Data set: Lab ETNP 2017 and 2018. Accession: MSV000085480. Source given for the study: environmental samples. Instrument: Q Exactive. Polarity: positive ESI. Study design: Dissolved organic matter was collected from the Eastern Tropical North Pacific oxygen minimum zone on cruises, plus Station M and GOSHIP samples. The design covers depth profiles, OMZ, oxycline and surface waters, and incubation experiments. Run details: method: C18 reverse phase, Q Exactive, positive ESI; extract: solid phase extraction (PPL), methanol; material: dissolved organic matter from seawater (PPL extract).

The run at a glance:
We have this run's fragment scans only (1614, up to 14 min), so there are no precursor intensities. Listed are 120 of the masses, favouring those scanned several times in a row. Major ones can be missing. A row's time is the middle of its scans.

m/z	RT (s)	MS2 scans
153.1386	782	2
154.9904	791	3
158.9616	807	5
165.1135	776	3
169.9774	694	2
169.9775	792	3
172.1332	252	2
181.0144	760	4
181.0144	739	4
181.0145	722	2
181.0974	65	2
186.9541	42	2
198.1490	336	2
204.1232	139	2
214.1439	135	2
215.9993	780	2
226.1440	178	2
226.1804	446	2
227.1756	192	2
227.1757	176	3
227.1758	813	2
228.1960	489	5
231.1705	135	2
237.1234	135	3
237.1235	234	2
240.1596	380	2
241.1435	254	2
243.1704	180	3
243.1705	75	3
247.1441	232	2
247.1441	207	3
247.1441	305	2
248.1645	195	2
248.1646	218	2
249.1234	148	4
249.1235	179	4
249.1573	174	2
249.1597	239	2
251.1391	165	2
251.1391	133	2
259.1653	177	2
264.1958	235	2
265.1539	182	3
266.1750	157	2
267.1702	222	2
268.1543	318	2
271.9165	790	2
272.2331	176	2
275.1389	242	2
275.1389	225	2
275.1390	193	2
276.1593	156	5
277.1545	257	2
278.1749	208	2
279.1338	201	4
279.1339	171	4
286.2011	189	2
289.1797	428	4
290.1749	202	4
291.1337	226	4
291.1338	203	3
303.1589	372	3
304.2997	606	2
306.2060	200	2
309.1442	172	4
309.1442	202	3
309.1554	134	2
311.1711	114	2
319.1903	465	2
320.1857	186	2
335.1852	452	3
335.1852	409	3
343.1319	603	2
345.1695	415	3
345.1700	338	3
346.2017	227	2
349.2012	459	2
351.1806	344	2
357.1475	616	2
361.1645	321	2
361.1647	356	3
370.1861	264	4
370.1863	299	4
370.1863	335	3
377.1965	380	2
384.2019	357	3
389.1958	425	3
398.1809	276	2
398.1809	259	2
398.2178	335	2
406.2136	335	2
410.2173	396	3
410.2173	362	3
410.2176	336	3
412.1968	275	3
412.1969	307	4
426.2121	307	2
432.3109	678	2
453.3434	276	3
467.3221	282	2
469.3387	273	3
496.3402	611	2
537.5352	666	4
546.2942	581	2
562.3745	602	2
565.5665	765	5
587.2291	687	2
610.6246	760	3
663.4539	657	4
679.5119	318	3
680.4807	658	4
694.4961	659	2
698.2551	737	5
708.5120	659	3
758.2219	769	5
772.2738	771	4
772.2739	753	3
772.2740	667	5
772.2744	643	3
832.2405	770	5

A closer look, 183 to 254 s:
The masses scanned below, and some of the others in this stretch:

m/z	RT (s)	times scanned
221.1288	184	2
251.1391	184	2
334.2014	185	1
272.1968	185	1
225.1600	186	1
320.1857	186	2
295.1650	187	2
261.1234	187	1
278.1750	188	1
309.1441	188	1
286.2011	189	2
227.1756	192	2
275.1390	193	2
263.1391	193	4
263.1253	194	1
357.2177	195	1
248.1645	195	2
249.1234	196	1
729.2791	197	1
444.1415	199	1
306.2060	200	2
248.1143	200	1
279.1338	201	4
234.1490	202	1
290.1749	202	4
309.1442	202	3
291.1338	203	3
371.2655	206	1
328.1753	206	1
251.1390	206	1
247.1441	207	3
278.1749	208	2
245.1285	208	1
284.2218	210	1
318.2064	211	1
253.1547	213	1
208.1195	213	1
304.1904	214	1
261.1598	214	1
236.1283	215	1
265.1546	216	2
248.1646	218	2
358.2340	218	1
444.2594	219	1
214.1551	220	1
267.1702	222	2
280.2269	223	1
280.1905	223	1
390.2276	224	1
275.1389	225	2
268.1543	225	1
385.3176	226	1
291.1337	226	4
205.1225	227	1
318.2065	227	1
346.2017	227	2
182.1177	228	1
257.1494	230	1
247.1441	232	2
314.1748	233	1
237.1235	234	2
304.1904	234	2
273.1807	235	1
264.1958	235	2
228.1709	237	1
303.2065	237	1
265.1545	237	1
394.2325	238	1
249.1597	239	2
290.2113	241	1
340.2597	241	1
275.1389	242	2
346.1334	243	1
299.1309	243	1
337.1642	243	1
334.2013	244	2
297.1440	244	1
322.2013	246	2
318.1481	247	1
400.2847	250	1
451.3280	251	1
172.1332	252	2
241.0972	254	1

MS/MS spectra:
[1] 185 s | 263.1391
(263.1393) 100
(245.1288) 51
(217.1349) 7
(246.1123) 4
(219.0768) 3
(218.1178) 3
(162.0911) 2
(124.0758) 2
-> Ion formula C14H19N2O3+; adduct and structure open.
Peaks:
263.1393 C14H19N2O3+ (precursor)
246.1123 C14H16NO3+
245.1288 C14H17N2O2+
219.0768 C11H11N2O3+
218.1178 C13H16NO2+
162.0911 C10H12NO+
124.0758 C7H10NO+

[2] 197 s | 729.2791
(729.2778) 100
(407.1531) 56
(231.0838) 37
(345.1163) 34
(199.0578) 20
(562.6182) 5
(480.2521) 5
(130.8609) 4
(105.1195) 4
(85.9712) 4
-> Ranked ion formulas (unconfirmed): C41H42N2NaO9+ 0.25.

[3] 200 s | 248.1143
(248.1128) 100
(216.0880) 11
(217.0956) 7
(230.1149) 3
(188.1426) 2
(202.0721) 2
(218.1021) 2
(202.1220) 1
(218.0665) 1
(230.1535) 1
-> Mass differences fit CH4O to 216.0880, C2H6O to 202.0721.

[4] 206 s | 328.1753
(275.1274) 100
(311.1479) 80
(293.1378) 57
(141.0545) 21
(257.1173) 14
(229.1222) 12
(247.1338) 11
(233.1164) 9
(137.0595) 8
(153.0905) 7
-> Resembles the [M+NH4]+ spectrum of Isolactarorufin (CC1(C)CC2C(C1)C(C)(O)C13CC1(COC3=O)C2O, m/z 284.1856); the precursor differs by +CO2. That gives C16H22O6 ([M+NH4]+). The formula is firmer than the structure.
Peaks:
311.1479 C16H23O6+
293.1378 C16H21O5+
275.1274 C16H19O4+
257.1173 C16H17O3+
247.1338 C15H19O3+
233.1164 C14H17O3+
229.1222 C15H17O2+
137.0595 C8H9O2+

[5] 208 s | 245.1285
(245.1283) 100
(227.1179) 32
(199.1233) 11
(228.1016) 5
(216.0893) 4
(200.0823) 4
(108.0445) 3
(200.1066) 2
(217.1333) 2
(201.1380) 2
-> Ion formula C14H17N2O2+; adduct and structure open.
Peaks:
245.1283 C14H17N2O2+ (precursor)
228.1016 C14H14NO2+
227.1179 C14H15N2O+
217.1333 C13H17N2O+
216.0893 C12H12N2O2+•
201.1380 C13H17N2+
200.1066 C13H14NO+
200.0823 C13H12O2+•
199.1233 C13H15N2+
108.0445 C6H6NO+

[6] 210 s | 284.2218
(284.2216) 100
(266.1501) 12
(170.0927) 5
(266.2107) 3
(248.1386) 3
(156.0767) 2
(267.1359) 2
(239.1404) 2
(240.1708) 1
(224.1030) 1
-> Ion formula C16H30NO3+; adduct and structure open. A better scan would help confirm this.

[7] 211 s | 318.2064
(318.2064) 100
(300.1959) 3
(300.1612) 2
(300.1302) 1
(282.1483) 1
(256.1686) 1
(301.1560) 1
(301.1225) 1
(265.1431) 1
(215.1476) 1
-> Ion formula probably C19H28NO3+.

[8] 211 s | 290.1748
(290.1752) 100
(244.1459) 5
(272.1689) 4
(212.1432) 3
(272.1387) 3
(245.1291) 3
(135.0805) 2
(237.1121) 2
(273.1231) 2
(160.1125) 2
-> Ion formula probably C17H24NO3+.
Peaks:
290.1752 C17H24NO3+ (precursor)
244.1459 C16H20O2+•
212.1432 C15H18N+
160.1125 C11H14N+
135.0805 C9H11O+

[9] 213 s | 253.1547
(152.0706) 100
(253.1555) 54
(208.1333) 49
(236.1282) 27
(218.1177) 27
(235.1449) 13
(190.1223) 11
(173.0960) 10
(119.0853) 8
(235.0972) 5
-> Ion formula probably C13H21N2O3+.
Peaks:
253.1555 C13H21N2O3+ (precursor)
236.1282 C13H18NO3+
235.1449 C13H19N2O2+
218.1177 C13H16NO2+
208.1333 C12H18NO2+
190.1223 C12H16NO+
173.0960 C12H13O+
152.0706 C8H10NO2+
119.0853 C9H11+

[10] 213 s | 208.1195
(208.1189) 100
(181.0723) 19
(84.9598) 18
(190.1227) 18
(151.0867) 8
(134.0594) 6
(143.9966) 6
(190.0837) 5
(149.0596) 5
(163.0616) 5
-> Ion formula probably C9H14N5O+. This spectrum alone may not be enough to confirm it.

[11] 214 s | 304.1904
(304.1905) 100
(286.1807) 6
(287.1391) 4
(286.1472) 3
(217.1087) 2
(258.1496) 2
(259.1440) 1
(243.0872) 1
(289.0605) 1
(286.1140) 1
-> Ion formula probably C18H26NO3+. A better scan would help confirm this.

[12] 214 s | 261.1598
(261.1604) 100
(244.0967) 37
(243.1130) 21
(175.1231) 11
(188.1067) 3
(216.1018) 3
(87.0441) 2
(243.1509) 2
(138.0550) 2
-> Likely formula C15H20N2O2 ([M+H]+, ion C15H21N2O2+).

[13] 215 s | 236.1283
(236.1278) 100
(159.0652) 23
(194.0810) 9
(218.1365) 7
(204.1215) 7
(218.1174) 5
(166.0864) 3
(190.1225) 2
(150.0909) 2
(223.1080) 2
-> Ion formula probably C13H18NO3+.

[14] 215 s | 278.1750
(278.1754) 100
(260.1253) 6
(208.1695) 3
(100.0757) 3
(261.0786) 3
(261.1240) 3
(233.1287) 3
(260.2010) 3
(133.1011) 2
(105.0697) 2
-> Ion formula C16H24NO3+; adduct and structure open.

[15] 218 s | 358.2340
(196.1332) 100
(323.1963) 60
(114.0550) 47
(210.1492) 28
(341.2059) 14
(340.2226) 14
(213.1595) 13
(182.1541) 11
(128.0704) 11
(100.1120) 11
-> Likely formula C17H31N3O5 ([M+H]+, ion C17H32N3O5+).
Peaks:
341.2059 C17H29N2O5+
340.2226 C17H30N3O4+
323.1963 C17H27N2O4+
213.1595 C11H21N2O2+
210.1492 C12H20NO2+
196.1332 C11H18NO2+
182.1541 C11H20NO+
128.0704 C6H10NO2+
114.0550 C5H8NO2+
100.1120 C6H14N+

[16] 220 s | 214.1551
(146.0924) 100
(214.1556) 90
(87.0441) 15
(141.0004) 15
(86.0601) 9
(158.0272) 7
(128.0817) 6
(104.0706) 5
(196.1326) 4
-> Likely formula C10H19N3O2 ([M+H]+, ion C10H20N3O2+).
Structure candidates for C10H19N3O2 [M+H]+, most likely first:
CC(C)=CCNC(N)=NCCCC(=O)O: 21%
N-(3-carboxypropyl)-N-(3-methyl-2-butenyl) guanidine, CC(C)=CCN(CCCC(=O)O)C(=N)N: 10%
CC(C)=CCOC(=O)CCCN=C(N)N (in silico): 6%
something else: 63%
Peaks:
214.1556 C10H20N3O2+ (precursor)
146.0924 C5H12N3O2+
128.0817 C5H10N3O+
104.0706 C4H10NO2+
87.0441 C4H7O2+
86.0601 C4H8NO+

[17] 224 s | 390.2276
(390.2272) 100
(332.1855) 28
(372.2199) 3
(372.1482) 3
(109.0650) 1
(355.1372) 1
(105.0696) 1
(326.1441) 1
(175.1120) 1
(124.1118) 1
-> Ion formula probably C22H32NO5+.
Peaks:
390.2272 C22H32NO5+ (precursor)
332.1855 C19H26NO4+
109.0650 C7H9O+
105.0696 C8H9+

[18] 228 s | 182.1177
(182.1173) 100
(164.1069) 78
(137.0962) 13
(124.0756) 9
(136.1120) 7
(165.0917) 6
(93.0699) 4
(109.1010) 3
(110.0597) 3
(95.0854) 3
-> Likely formula C10H15NO2 ([M+H]+, ion C10H16NO2+).
Peaks:
182.1173 C10H16NO2+ (precursor)
165.0917 C10H13O2+
164.1069 C10H14NO+
137.0962 C9H13O+
136.1120 C9H14N+
124.0756 C7H10NO+
110.0597 C6H8NO+
109.1010 C8H13+
95.0854 C7H11+
93.0699 C7H9+

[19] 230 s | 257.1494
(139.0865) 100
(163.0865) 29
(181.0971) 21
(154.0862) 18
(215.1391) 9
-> Formula C12H20N2O4 ([M+H]+), rings plus double bonds: 4. No structure assigned.
Peaks:
215.1391 C10H19N2O3+
181.0971 C9H13N2O2+
163.0865 C9H11N2O+
154.0862 C8H12NO2+
139.0865 C7H11N2O+

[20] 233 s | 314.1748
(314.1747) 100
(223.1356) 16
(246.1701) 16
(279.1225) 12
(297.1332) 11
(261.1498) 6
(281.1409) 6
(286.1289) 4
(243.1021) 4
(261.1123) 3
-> Not annotated.

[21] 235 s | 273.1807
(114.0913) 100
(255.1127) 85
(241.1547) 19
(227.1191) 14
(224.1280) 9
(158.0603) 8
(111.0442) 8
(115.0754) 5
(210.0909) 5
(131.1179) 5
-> Likely formula C13H24N2O4 ([M+H]+, ion C13H25N2O4+). Likely class: Fatty Acyls. A better scan would help confirm this.
Structure candidates for C13H24N2O4 [M+H]+, most likely first:
NC(=O)CCCCCNC(=O)CCCCCC(=O)O (in silico): 6%
COC(=O)CCCCC(=O)NCCCCCC(N)=O (in silico): 4%
something else: 90%
Peaks:
241.1547 C12H21N2O3+
224.1280 C12H18NO3+
131.1179 C6H15N2O+
115.0754 C6H11O2+
114.0913 C6H12NO+
111.0442 C6H7O2+

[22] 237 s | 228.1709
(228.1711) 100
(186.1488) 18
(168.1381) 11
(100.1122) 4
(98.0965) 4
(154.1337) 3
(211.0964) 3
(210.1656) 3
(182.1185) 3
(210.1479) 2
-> Likely formula C11H21N3O2 ([M+H]+, ion C11H22N3O2+). A better scan would help confirm this.
Peaks:
228.1711 C11H22N3O2+ (precursor)
186.1488 C10H20NO2+
182.1185 C10H16NO2+
168.1381 C10H18NO+
154.1337 C8H16N3+
100.1122 C6H14N+
98.0965 C6H12N+

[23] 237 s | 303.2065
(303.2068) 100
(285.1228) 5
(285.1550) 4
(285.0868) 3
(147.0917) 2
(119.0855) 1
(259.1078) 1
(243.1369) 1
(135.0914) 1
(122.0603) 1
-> Small ions: 147.0917 C9H11N2+, 135.0914 C8H11N2+, 122.0603 C7H8NO+, 119.0855 C9H11+.

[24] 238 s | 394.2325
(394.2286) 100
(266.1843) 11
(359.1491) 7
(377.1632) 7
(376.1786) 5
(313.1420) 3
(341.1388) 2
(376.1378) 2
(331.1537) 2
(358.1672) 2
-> Not annotated.

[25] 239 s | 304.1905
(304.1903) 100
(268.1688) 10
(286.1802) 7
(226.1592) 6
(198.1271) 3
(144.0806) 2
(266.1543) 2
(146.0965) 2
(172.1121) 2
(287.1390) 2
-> Ion formula C18H26NO3+; adduct and structure open. May be an in-source fragment.
Peaks:
304.1903 C18H26NO3+ (precursor)
286.1802 C18H24NO2+
268.1688 C18H22NO+
226.1592 C16H20N+
198.1271 C14H16N+
172.1121 C12H14N+
146.0965 C10H12N+
144.0806 C10H10N+

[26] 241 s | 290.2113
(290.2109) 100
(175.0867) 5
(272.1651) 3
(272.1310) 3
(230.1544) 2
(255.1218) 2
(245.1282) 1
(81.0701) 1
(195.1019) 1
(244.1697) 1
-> Mass differences fit C2H6O to 244.1697. Small ions: 81.0701 C6H9+.

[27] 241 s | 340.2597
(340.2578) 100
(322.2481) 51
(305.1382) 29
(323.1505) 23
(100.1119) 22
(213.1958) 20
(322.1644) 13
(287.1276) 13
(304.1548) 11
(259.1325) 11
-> Likely formula C18H33N3O3 ([M+H]+, ion C18H34N3O3+).

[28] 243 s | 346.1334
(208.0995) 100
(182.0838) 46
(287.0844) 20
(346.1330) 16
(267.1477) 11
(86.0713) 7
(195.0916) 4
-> Ranked ion formulas (unconfirmed): C16H20N5O2S+ 0.78; C24H16N3+ 0.19. Top candidate: [M+H]+ of C16H19N5O2S. Under C16H20N5O2S+: peaks explained: 287.0844 C15H15N2O2S+, 86.0713 C3H8N3+.

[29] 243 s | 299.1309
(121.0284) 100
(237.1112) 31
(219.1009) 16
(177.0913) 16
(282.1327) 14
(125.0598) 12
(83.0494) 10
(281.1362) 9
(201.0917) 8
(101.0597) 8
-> Ranked ion formulas (unconfirmed): C15H23O4S+ 0.53. Top candidate: [M+H]+ of C15H22O4S. Under C15H23O4S+: fragments: 237.1112 C13H17O4+, 219.1009 C13H15O3+, 201.0917 C13H13O2+, 177.0913 C11H13O2+, 125.0598 C7H9O2+, 121.0284 C7H5O2+, 101.0597 C5H9O2+, 83.0494 C5H7O+.

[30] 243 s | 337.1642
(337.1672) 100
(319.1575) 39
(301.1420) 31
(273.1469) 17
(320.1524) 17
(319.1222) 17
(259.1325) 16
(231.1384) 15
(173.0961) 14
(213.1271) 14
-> Mass differences fit 2 H2O to 301.1420, CH2O2 + H2O to 273.1469.

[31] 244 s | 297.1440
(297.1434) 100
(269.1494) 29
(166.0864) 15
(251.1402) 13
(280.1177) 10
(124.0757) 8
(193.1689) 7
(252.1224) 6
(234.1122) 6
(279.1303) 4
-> Ion formula probably C14H21N2O5+.
Peaks:
297.1434 C14H21N2O5+ (precursor)
280.1177 C14H18NO5+
269.1494 C13H21N2O4+
252.1224 C13H18NO4+
234.1122 C13H16NO3+
166.0864 C9H12NO2+
124.0757 C7H10NO+

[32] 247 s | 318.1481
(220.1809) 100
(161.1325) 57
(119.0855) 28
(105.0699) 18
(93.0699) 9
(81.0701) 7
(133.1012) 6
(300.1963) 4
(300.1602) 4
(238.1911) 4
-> Ranked ion formulas (unconfirmed): C13H24N3O4S+ 0.72. Top candidate: [M+H]+ of C13H23N3O4S. Under C13H24N3O4S+: fragments: 238.1911 C13H24N3O+, 220.1809 C13H22N3+, 161.1325 C12H17+, 133.1012 C10H13+, 119.0855 C9H11+, 105.0699 C8H9+, 93.0699 C7H9+, 81.0701 C6H9+.

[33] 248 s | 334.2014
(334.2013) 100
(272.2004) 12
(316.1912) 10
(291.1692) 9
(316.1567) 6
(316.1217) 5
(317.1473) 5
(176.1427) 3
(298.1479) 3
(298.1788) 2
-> Likely formula C19H27NO4 ([M+H]+, ion C19H28NO4+).

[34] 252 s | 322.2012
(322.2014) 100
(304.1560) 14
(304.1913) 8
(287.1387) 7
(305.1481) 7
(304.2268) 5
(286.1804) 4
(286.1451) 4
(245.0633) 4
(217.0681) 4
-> Ion formula probably C18H28NO4+.

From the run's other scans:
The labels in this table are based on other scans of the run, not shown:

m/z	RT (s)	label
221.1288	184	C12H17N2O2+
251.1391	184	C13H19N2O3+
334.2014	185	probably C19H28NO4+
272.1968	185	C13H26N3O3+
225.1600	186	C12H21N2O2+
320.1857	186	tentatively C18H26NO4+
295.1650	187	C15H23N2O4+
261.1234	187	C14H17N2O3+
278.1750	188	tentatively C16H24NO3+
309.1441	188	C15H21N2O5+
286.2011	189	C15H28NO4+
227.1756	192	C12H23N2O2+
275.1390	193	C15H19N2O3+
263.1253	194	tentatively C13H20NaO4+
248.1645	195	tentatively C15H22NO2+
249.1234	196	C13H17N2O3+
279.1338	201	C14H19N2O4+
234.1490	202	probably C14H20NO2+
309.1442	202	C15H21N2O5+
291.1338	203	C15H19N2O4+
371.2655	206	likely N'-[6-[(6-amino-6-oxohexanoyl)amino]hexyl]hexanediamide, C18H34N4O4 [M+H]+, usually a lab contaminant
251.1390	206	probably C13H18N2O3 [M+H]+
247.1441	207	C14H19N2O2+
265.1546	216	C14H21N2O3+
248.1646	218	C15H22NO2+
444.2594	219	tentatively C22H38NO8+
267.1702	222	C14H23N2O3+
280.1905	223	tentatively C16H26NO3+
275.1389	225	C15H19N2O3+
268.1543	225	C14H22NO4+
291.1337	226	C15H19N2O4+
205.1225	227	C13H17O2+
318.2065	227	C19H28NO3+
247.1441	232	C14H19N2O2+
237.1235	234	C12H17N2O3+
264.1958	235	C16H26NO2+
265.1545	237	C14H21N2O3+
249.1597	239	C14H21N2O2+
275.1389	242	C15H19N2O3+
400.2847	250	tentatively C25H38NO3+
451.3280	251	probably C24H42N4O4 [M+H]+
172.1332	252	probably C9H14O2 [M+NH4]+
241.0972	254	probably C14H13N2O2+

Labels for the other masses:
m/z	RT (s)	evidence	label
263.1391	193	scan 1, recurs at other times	C14H19N2O3+ (perhaps background, or a peak's tail)
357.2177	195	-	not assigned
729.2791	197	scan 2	not assigned
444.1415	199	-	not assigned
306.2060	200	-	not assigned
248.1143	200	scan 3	not assigned
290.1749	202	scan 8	tentatively C17H24NO3+
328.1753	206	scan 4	probably C16H22O6 [M+NH4]+
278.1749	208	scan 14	probably C16H24NO3+
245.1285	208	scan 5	C14H17N2O2+
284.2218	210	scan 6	probably C16H30NO3+
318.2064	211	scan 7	tentatively C19H28NO3+
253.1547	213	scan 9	tentatively C13H21N2O3+
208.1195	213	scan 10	tentatively C9H14N5O+
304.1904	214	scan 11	tentatively C18H26NO3+
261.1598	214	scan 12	probably C15H20N2O2 [M+H]+
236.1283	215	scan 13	tentatively C13H18NO3+
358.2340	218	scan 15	probably C17H31N3O5 [M+H]+
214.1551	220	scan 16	probably C10H19N3O2 [M+H]+
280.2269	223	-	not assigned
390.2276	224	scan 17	tentatively C22H32NO5+
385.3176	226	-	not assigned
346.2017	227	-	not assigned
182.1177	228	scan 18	probably C10H15NO2 [M+H]+
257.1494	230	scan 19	probably C12H20N2O4 [M+H]+
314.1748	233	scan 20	not assigned
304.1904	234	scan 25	C18H26NO3+
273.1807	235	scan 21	probably C13H24N2O4 [M+H]+
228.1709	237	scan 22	probably C11H21N3O2 [M+H]+
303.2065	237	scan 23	not assigned
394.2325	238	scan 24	not assigned
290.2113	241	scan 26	not assigned
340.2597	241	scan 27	probably C18H33N3O3 [M+H]+
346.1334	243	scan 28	not assigned
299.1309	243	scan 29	not assigned
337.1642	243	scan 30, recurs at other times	not assigned (perhaps background, or a peak's tail)
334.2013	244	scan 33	probably C19H27NO4 [M+H]+
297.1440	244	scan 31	tentatively C14H21N2O5+
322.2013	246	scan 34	tentatively C18H28NO4+
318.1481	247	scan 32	not assigned